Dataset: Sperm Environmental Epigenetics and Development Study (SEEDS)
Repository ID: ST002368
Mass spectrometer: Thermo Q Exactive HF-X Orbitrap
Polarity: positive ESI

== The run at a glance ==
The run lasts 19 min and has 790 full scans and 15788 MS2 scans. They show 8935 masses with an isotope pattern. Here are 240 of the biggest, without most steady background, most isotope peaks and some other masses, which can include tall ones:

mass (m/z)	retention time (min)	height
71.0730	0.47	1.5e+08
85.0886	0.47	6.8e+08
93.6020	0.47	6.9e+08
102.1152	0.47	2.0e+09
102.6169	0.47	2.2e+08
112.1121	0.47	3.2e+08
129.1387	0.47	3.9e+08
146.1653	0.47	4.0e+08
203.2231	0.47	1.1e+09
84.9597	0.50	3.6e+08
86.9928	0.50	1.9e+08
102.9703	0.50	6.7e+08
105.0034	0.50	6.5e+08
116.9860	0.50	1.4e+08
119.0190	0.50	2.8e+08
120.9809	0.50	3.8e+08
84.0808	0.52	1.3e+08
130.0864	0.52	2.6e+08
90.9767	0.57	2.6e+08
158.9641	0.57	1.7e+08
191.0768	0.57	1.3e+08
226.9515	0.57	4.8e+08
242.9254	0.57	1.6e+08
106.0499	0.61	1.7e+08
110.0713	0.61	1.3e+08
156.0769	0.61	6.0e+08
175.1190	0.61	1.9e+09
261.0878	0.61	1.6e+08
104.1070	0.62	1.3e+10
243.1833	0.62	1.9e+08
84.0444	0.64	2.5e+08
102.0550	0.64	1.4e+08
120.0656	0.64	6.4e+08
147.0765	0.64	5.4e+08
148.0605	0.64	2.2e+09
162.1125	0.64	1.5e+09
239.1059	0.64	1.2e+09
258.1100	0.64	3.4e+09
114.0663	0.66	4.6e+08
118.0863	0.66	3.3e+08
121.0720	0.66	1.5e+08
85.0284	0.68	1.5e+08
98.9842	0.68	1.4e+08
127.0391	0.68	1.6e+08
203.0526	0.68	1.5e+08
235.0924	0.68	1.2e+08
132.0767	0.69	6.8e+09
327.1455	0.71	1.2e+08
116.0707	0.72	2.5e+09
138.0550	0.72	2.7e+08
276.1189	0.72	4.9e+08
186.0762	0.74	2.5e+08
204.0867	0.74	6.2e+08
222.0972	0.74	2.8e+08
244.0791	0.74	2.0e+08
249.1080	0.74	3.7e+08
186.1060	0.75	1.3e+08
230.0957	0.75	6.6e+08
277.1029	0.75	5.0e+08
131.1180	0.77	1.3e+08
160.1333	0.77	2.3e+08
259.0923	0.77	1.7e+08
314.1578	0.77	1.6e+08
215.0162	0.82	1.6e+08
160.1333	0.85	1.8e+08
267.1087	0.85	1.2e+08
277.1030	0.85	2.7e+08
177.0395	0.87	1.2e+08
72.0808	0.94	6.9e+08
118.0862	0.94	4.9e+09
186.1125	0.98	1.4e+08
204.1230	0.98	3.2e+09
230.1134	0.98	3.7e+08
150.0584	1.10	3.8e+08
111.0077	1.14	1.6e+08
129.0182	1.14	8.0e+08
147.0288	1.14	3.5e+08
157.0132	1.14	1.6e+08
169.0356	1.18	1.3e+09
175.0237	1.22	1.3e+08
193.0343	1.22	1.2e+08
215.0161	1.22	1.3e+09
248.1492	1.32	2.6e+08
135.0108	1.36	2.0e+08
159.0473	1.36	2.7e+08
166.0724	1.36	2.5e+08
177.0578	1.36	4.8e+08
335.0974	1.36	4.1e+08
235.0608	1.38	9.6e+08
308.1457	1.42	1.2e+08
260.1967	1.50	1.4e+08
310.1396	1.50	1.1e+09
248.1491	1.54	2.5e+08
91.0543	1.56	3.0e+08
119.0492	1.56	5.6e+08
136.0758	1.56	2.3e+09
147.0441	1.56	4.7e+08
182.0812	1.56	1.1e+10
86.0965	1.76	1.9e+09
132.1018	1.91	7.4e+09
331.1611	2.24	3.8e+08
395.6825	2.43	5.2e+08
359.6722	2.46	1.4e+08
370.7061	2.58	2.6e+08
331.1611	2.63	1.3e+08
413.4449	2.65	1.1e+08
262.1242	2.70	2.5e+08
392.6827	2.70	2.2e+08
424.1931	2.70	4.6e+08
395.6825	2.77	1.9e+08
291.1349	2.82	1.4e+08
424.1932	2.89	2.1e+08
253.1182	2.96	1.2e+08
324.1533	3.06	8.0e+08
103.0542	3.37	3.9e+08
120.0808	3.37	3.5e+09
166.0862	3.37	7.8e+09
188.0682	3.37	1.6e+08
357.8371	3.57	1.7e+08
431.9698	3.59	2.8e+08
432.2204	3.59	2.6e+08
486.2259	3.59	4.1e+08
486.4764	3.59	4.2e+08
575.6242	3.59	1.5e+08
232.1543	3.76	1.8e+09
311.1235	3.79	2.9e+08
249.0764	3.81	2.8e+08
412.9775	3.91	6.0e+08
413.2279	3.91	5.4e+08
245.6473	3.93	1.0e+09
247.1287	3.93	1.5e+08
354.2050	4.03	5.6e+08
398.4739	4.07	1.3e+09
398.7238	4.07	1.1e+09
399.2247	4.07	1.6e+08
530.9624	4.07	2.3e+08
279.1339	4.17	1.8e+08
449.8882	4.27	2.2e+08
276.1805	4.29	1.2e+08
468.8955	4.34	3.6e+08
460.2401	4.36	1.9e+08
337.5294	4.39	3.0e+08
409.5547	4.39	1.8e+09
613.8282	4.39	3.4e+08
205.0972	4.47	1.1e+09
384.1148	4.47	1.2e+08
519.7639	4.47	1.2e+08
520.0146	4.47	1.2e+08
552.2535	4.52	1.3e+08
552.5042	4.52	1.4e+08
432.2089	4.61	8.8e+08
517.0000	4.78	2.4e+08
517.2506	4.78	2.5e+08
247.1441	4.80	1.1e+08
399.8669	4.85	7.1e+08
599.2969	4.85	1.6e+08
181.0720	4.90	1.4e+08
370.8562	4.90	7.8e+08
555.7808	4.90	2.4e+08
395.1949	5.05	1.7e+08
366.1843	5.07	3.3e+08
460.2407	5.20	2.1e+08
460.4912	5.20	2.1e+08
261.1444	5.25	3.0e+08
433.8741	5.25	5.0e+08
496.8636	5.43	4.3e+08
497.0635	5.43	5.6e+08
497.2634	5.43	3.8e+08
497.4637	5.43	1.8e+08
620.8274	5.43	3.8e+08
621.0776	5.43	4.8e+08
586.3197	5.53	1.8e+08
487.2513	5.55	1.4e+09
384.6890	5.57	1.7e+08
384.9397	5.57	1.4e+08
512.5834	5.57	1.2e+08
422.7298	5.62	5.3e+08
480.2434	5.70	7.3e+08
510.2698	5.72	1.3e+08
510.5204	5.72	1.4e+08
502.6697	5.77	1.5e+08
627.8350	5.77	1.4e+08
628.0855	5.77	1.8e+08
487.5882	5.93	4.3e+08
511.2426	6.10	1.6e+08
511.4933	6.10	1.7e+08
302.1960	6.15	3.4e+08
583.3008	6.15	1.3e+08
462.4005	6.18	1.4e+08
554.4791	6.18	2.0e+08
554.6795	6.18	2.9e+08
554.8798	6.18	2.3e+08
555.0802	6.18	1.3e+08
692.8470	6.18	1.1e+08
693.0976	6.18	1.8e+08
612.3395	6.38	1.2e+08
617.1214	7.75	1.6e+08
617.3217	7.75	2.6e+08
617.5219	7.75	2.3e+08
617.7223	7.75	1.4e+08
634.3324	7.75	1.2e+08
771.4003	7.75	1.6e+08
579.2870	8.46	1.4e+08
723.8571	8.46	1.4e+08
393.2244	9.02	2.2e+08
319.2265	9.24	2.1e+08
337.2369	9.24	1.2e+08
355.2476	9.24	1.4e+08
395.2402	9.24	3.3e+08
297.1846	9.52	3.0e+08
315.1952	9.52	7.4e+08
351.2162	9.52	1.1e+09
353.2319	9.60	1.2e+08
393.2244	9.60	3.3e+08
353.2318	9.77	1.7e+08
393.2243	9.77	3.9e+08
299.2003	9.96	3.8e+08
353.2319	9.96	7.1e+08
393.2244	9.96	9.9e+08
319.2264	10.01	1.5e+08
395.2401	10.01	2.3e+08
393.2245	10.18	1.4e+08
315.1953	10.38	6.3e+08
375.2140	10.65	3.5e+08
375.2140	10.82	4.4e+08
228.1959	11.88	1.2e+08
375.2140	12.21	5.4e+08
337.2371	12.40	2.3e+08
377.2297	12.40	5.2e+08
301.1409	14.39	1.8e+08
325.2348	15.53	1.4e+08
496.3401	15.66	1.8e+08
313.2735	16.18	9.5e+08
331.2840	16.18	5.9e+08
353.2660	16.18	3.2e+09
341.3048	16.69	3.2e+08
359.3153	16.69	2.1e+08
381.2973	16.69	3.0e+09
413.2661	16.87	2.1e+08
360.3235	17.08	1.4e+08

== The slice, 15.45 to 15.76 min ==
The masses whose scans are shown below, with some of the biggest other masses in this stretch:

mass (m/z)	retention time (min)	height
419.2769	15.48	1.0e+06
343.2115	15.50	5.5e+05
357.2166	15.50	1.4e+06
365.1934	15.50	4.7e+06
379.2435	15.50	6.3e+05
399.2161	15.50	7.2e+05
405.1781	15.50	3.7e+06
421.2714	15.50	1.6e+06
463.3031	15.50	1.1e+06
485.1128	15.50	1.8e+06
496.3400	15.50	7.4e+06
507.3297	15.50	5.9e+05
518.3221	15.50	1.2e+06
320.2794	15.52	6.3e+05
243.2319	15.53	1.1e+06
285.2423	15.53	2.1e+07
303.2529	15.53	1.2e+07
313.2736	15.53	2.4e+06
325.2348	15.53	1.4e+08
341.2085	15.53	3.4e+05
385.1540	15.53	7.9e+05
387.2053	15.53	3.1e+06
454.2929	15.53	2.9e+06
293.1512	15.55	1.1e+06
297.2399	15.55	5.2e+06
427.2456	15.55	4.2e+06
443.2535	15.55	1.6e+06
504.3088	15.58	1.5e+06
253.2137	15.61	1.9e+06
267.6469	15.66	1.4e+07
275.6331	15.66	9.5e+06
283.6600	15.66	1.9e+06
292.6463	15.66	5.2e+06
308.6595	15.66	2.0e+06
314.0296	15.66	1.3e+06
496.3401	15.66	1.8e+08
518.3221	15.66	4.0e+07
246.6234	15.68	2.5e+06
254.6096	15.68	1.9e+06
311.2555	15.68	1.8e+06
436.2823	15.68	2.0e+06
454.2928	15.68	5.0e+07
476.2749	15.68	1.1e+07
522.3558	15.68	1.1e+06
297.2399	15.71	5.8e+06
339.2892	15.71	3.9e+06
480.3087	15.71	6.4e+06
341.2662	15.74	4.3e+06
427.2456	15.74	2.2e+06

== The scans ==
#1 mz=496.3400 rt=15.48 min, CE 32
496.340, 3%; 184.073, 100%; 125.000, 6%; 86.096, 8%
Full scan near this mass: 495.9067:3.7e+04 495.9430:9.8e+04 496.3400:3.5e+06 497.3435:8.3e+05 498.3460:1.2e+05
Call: The ion is C24H51NO7P+. Class: Glycerophospholipids.
Fragment ions: 86.096 = C5H12N+; 125.000 = C2H6O4P+; 184.073 = C5H15NO4P+; 496.340 = C24H51NO7P+ precursor

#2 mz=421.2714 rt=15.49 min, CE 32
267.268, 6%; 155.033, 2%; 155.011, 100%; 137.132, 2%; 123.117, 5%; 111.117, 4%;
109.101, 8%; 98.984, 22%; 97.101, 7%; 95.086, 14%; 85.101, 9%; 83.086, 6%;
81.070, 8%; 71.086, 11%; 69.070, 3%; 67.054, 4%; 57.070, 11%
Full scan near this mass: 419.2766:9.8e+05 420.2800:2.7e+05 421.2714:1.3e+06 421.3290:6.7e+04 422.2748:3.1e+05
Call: Ion formula probably C21H42O6P+.
Ranked candidates for C21H41O6P [M+H]+: 41% CPA(18:0/0:0), CCCCCCCCCCCCCCCCCC(=O)OCC1COP(=O)(O)O1; 59% other
Fragment ions: 57.070 = C4H9+; 71.086 = C5H11+; 81.070 = C6H9+; 83.086 = C6H11+; 85.101 = C6H13+; 95.086 = C7H11+; 97.101 = C7H13+; 98.984 = H4O4P+; 109.101 = C8H13+; 123.117 = C9H15+; 155.011 = C3H8O5P+; 267.268 = C18H35O+

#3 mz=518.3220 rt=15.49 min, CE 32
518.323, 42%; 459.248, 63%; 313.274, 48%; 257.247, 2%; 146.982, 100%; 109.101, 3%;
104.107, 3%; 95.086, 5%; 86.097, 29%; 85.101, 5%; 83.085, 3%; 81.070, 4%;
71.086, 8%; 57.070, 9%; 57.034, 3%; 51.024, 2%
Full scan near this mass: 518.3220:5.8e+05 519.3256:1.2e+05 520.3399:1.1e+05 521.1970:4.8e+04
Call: Probably LPC 16:0, C24H50NO7P, as [M+Na]+.
Fragment ions: 57.070 = C4H9+; 71.086 = C5H11+; 85.101 = C6H13+; 86.097 = C5H12N+; 95.086 = C7H11+; 146.982 = C2H5NaO4P+; 313.274 = C19H37O3+; 459.248 = C21H41NaO7P+ (C3H9N lost); 518.323 = C24H50NNaO7P+ precursor

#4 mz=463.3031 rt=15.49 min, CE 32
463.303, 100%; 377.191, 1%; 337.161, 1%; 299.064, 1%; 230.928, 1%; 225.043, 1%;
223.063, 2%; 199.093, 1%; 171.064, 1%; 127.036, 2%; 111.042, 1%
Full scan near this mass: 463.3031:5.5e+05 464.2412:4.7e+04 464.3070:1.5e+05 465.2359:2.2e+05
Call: C25H44NaO6+; most likely C25H44O6 as [M+Na]+. No structure assigned.

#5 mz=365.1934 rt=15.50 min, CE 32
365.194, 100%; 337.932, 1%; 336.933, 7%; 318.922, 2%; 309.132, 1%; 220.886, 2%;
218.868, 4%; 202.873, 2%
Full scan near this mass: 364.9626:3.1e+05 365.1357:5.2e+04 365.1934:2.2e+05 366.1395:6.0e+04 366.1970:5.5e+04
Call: The ion is C18H30NaO6+. This ion alone may not settle the call. The spectrum may be mixed.

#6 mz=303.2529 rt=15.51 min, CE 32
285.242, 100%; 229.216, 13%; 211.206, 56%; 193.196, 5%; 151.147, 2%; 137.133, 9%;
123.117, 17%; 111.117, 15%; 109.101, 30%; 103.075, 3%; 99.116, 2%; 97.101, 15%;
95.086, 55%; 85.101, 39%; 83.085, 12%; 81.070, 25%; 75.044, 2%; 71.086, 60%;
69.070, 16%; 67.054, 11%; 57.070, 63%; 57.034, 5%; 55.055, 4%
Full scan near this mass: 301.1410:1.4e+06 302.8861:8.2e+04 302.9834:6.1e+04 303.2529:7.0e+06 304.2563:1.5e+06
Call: Lipid MG 14:0 (C17H34O4, [M+H]+), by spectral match. Branching and the place of the chain on the backbone are not determined. Compound class: monoacylglycerol.
Fragment ions: 55.055 = C4H7+; 57.034 = C3H5O+; 57.070 = C4H9+; 67.054 = C5H7+; 69.070 = C5H9+; 71.086 = C5H11+; 75.044 = C3H7O2+; 81.070 = C6H9+; 83.085 = C6H11+; 85.101 = C6H13+; 95.086 = C7H11+; 97.101 = C7H13+; 99.116 = C7H15+; 103.075 = C5H11O2+; 109.101 = C8H13+; 111.117 = C8H15+; 123.117 = C9H15+; 137.133 = C10H17+; 193.196 = C14H25+; 211.206 = C14H27O+ (C3H8O3 lost); 229.216 = C14H29O2+ (C3H6O2 lost); 285.242 = C17H33O3+ (H2O lost)

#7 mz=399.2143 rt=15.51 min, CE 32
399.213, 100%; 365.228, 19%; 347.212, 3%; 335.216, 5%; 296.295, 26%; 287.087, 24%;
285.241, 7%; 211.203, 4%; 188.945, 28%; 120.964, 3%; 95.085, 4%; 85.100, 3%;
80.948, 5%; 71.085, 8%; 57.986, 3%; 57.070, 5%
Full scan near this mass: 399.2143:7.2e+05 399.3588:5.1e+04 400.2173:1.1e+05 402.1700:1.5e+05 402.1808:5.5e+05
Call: Fragments with one fitting formula: 71.085 C5H11+, 57.070 C4H9+. Formula: undetermined. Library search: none.

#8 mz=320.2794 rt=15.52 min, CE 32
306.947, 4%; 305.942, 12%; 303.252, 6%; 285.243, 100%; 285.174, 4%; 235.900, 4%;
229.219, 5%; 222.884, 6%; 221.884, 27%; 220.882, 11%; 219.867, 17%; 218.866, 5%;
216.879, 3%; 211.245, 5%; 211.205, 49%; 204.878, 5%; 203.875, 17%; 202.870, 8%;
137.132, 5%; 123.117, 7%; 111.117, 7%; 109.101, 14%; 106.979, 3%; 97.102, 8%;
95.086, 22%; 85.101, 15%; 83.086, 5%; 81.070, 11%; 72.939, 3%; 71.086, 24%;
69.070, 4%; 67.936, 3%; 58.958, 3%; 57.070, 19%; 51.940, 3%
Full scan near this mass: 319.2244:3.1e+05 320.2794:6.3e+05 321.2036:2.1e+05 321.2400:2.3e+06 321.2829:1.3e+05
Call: Probably MG 14:0, C17H34O4, as [M+NH4]+.
Fragment ions: 57.070 = C4H9+; 69.070 = C5H9+; 71.086 = C5H11+; 81.070 = C6H9+; 83.086 = C6H11+; 85.101 = C6H13+; 95.086 = C7H11+; 97.102 = C7H13+; 109.101 = C8H13+; 111.117 = C8H15+; 123.117 = C9H15+; 137.132 = C10H17+; 211.205 = C14H27O+; 285.243 = C17H33O3+ (H2O + NH3 lost); 303.252 = C17H35O4+ (NH3 lost)

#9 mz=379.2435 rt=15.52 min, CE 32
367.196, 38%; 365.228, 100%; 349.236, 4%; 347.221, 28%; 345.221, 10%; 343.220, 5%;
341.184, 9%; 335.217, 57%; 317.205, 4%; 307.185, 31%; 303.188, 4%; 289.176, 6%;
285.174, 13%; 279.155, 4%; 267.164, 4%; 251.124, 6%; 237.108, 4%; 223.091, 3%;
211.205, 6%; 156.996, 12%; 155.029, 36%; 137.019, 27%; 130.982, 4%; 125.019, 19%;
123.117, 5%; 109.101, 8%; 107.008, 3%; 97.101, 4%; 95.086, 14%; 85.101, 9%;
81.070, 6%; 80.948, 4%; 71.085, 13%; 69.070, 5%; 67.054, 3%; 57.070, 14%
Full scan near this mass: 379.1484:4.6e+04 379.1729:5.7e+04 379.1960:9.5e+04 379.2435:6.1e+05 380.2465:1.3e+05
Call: Fragments with one fitting formula: 123.117 C9H15+, 109.101 C8H13+, 95.086 C7H11+, 85.101 C6H13+, 81.070 C6H9+, 71.085 C5H11+, 69.070 C5H9+, 57.070 C4H9+. Formula: undetermined. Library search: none.

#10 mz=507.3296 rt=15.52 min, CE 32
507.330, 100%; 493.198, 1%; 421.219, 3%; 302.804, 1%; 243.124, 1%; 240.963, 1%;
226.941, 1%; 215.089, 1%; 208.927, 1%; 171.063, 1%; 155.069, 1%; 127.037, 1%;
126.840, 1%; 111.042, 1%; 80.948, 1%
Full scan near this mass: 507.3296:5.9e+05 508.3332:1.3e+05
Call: C27H48NaO7+; most likely C27H48O7 as [M+Na]+. No structure assigned. A better scan would help confirm this.
Ranked candidates for C27H48O7 [M+Na]+: 39% CCCCCCC(C)(C)c1ccc(OCCOCCOCCOCCOCCOCCO)cc1; 61% other
Fragment ions: 111.042 = C4H8NaO2+; 127.037 = C4H8NaO3+; 155.069 = C6H12NaO3+; 171.063 = C6H12NaO4+; 215.089 = C8H16NaO5+; 243.124 = C12H19O5+; 421.219 = C21H34NaO7+ (C6H14 lost); 507.330 = C27H48NaO7+ precursor

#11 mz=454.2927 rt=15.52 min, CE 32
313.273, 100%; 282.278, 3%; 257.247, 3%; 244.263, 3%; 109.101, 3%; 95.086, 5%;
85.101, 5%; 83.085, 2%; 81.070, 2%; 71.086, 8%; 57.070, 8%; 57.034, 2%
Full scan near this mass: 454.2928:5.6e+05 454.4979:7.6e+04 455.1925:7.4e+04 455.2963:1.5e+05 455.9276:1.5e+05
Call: [M+H]+ of LPE 16:0, C21H44NO7P (rule-based lipid annotation).
Fragment ions: 57.070 = C4H9+; 71.086 = C5H11+; 85.101 = C6H13+; 95.086 = C7H11+; 313.273 = C19H37O3+

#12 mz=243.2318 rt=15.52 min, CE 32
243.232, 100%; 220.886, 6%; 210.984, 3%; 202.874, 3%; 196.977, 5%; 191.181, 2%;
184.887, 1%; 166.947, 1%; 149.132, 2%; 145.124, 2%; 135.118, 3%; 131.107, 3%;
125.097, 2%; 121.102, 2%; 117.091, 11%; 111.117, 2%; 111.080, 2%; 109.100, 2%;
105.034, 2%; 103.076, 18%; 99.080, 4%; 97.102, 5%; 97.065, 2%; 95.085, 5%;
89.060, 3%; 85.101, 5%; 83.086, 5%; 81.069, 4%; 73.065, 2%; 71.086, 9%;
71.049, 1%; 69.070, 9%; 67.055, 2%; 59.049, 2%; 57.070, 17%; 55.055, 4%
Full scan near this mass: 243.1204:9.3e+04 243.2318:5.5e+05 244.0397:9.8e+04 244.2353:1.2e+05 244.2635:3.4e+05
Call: C15H31O2+; most likely C15H30O2 as [M+H]+. No structure assigned. The spectrum may be mixed.
Ranked candidates for C15H30O2 [M+H]+: 12% Pentadecanoic acid, CCCCCCCCCCCCCCC(=O)O; 4% Methyl tetradecanoate, CCCCCCCCCCCCCC(=O)OC; 84% other
Fragment ions: 55.055 = C4H7+; 57.070 = C4H9+; 59.049 = C3H7O+; 67.055 = C5H7+; 69.070 = C5H9+; 71.049 = C4H7O+; 71.086 = C5H11+; 73.065 = C4H9O+; 81.069 = C6H9+; 83.086 = C6H11+; 85.101 = C6H13+; 95.085 = C7H11+; 97.065 = C6H9O+; 97.102 = C7H13+; 99.080 = C6H11O+; 103.076 = C5H11O2+; 109.100 = C8H13+; 111.080 = C7H11O+; 111.117 = C8H15+; 117.091 = C6H13O2+; 121.102 = C9H13+; 125.097 = C8H13O+; 131.107 = C7H15O2+; 243.232 = C15H31O2+ precursor

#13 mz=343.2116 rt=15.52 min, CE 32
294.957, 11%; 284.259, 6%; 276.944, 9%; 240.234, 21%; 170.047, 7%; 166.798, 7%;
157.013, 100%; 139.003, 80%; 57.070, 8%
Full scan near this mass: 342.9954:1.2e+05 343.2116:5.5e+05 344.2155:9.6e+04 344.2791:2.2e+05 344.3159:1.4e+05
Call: Fragments with one fitting formula: 157.013 C6H5O5+, 57.070 C4H9+. Formula: undetermined. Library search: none.

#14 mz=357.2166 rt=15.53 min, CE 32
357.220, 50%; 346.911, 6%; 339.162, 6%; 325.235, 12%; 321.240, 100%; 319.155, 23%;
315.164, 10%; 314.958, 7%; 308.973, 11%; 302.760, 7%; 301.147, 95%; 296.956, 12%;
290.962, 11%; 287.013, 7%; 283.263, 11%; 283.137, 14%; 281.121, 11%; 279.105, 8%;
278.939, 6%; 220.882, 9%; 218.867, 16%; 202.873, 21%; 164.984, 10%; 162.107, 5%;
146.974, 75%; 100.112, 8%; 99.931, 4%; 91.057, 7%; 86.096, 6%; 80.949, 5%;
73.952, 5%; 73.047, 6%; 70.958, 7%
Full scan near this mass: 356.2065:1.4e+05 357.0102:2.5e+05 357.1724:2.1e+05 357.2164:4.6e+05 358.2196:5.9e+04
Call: Ion formula probably C18H35ClNaO3+. A better scan would help confirm this. Some main peaks are unassigned, so the spectrum may be mixed.

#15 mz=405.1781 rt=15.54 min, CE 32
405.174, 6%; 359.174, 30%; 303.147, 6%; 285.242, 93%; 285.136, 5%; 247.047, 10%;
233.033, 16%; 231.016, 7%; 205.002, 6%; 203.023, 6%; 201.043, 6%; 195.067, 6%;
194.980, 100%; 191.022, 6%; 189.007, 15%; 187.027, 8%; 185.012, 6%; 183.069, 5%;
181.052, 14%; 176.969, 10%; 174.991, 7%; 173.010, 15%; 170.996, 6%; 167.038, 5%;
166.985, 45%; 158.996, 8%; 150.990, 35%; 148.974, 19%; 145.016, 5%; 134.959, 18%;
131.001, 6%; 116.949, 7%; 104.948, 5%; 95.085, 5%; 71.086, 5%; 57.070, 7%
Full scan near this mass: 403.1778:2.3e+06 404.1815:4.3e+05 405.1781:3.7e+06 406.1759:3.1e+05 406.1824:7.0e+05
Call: Losses from the precursor: CH2O2 to 359.174. Fragments with one fitting formula: 95.085 C7H11+, 57.070 C4H9+. Formula: undetermined. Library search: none.

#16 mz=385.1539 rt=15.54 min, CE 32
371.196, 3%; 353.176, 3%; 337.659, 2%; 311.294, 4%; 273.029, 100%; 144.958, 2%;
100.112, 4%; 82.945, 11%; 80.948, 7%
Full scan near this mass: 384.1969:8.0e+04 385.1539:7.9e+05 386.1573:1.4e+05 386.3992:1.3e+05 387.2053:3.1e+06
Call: [M+Na]+ of C20H27O4P, probably 2-Ethylhexyl diphenyl phosphate, CCCCC(CC)COP(=O)(Oc1ccccc1)Oc1ccccc1.
Ranked candidates for C20H27O4P [M+Na]+: 86% 2-Ethylhexyl diphenyl phosphate, CCCCC(CC)COP(=O)(Oc1ccccc1)Oc1ccccc1; 14% other
Fragment ions: 273.029 = C12H11NaO4P+

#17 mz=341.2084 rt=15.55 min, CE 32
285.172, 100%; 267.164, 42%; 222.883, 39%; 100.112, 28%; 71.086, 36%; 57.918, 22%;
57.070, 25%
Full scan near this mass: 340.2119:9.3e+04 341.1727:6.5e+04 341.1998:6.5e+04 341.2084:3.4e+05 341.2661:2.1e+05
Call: Elutes with scan 6, and together they fit one molecule, C17H34O4, as [M+H]+ there and [M+K]+ here. The ion is then C17H34KO4+.

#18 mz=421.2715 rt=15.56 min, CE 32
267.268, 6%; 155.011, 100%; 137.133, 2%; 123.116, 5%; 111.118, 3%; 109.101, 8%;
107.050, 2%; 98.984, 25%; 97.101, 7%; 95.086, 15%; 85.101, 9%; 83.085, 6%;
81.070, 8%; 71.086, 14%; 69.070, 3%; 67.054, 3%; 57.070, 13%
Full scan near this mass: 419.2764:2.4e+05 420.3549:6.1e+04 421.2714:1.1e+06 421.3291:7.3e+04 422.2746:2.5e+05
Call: Ion formula probably C21H42O6P+. Class: Glycerophospholipids.
Ranked candidates for C21H41O6P [M+H]+: 41% CPA(18:0/0:0), CCCCCCCCCCCCCCCCCC(=O)OCC1COP(=O)(O)O1; 59% other
Fragment ions: 57.070 = C4H9+; 71.086 = C5H11+; 81.070 = C6H9+; 83.085 = C6H11+; 85.101 = C6H13+; 95.086 = C7H11+; 97.101 = C7H13+; 98.984 = H4O4P+; 109.101 = C8H13+; 123.116 = C9H15+; 155.011 = C3H8O5P+; 267.268 = C18H35O+

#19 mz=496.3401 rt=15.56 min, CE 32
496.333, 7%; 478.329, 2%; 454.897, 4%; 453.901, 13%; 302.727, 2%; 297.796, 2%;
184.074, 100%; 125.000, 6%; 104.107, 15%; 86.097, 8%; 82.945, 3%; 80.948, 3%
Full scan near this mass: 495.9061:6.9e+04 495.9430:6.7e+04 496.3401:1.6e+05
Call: Appears at about the same time as scan 3, and the two masses fit one molecule, C24H50NO7P, as [M+Na]+ there and [M+H]+ here. [M+H]+ of LPC 16:0, C24H50NO7P (rule-based lipid annotation). The spectrum gives chain length, not branching or attachment site.
Fragment ions: 86.097 = C5H12N+; 104.107 = C5H14NO+; 125.000 = C2H6O4P+; 184.074 = C5H15NO4P+

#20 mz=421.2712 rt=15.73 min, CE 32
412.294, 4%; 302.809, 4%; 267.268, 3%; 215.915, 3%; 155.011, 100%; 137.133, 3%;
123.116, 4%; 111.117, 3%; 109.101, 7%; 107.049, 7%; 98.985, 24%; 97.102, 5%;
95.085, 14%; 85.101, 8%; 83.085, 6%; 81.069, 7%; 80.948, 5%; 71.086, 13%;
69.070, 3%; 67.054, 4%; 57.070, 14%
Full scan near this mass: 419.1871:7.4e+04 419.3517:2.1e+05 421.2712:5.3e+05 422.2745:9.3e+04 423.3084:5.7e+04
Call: Ion formula probably C21H42O6P+. Class: Glycerophospholipids.
Ranked candidates for C21H41O6P [M+H]+: 41% CPA(18:0/0:0), CCCCCCCCCCCCCCCCCC(=O)OCC1COP(=O)(O)O1; 59% other
Fragment ions: 57.070 = C4H9+; 67.054 = C5H7+; 71.086 = C5H11+; 81.069 = C6H9+; 83.085 = C6H11+; 85.101 = C6H13+; 95.085 = C7H11+; 97.102 = C7H13+; 98.985 = H4O4P+; 107.049 = C7H7O+; 109.101 = C8H13+; 123.116 = C9H15+; 155.011 = C3H8O5P+

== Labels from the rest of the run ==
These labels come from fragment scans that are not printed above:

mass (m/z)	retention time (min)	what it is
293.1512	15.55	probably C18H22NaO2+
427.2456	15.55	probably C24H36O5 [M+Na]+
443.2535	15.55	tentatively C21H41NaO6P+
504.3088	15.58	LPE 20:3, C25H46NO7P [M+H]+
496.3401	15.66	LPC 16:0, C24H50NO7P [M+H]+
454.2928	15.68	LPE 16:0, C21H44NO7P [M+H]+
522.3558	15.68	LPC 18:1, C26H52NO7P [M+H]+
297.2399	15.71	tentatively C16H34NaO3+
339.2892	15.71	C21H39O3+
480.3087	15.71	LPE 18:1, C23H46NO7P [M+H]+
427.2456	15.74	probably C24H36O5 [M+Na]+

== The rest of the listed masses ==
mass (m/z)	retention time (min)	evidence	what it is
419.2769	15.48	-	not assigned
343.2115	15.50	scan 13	not assigned
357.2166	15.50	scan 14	tentatively C18H35ClNaO3+ (the spectrum may be mixed)
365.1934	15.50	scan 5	probably C18H30NaO6+ (the spectrum may be mixed)
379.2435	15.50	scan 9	not assigned
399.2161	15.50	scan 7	not assigned
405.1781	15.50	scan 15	not assigned
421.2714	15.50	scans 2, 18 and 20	tentatively C21H42O6P+
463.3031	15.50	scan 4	probably C25H44O6 [M+Na]+
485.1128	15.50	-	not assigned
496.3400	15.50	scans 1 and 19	LPC 16:0, C24H50NO7P [M+H]+
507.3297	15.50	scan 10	probably C27H48O7 [M+Na]+
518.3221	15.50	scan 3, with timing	probably [M+Na]+ of the molecule that gives 496.3400 (LPC 16:0)
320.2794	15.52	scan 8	likely MG 14:0, C17H34O4 [M+NH4]+
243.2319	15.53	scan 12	probably C15H30O2 [M+H]+ (the spectrum may be mixed)
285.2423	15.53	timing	probably [M+H-H2O]+ of the molecule that gives 303.2529 (putatively MG 14:0)
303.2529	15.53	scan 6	putatively MG 14:0, C17H34O4 [M+H]+
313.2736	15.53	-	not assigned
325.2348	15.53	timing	probably [M+Na]+ of the molecule that gives 303.2529 (putatively MG 14:0)
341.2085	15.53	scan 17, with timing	probably [M+K]+ of the molecule that gives 303.2529 (putatively MG 14:0)
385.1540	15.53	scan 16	likely 2-Ethylhexyl diphenyl phosphate, C20H27O4P [M+Na]+, usually a lab contaminant
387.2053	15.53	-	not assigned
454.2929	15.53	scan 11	LPE 16:0, C21H44NO7P [M+H]+
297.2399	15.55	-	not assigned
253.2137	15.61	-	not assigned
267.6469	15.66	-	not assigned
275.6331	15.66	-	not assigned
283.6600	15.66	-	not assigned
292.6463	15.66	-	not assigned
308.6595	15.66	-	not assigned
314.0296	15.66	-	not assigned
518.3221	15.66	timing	probably [M+Na]+ of the molecule that gives 496.3401 (LPC 16:0)
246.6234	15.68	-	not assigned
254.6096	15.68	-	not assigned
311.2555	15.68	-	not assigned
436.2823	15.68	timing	probably [M+H-H2O]+ of the molecule that gives 454.2928 (LPE 16:0)
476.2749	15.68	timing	probably [M+Na]+ of the molecule that gives 454.2928 (LPE 16:0)
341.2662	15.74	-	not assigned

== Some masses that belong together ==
- At 15.50 min, 2 masses probably come from one molecule, LPC 16:0 (C24H50NO7P): 496.3400 [M+H]+ and 518.3221 [M+Na]+.
- At 15.53 min, 4 masses probably come from one molecule, putatively MG 14:0 (C17H34O4): 303.2529 [M+H]+, 325.2348 [M+Na]+, 341.2085 [M+K]+ and 285.2423 [M+H-H2O]+.
- At 15.66 min, 2 masses probably come from one molecule, LPC 16:0 (C24H50NO7P): 496.3401 [M+H]+ and 518.3221 [M+Na]+.
- At 15.68 min, 3 masses probably come from one molecule, LPE 16:0 (C21H44NO7P): 454.2928 [M+H]+, 476.2749 [M+Na]+ and 436.2823 [M+H-H2O]+.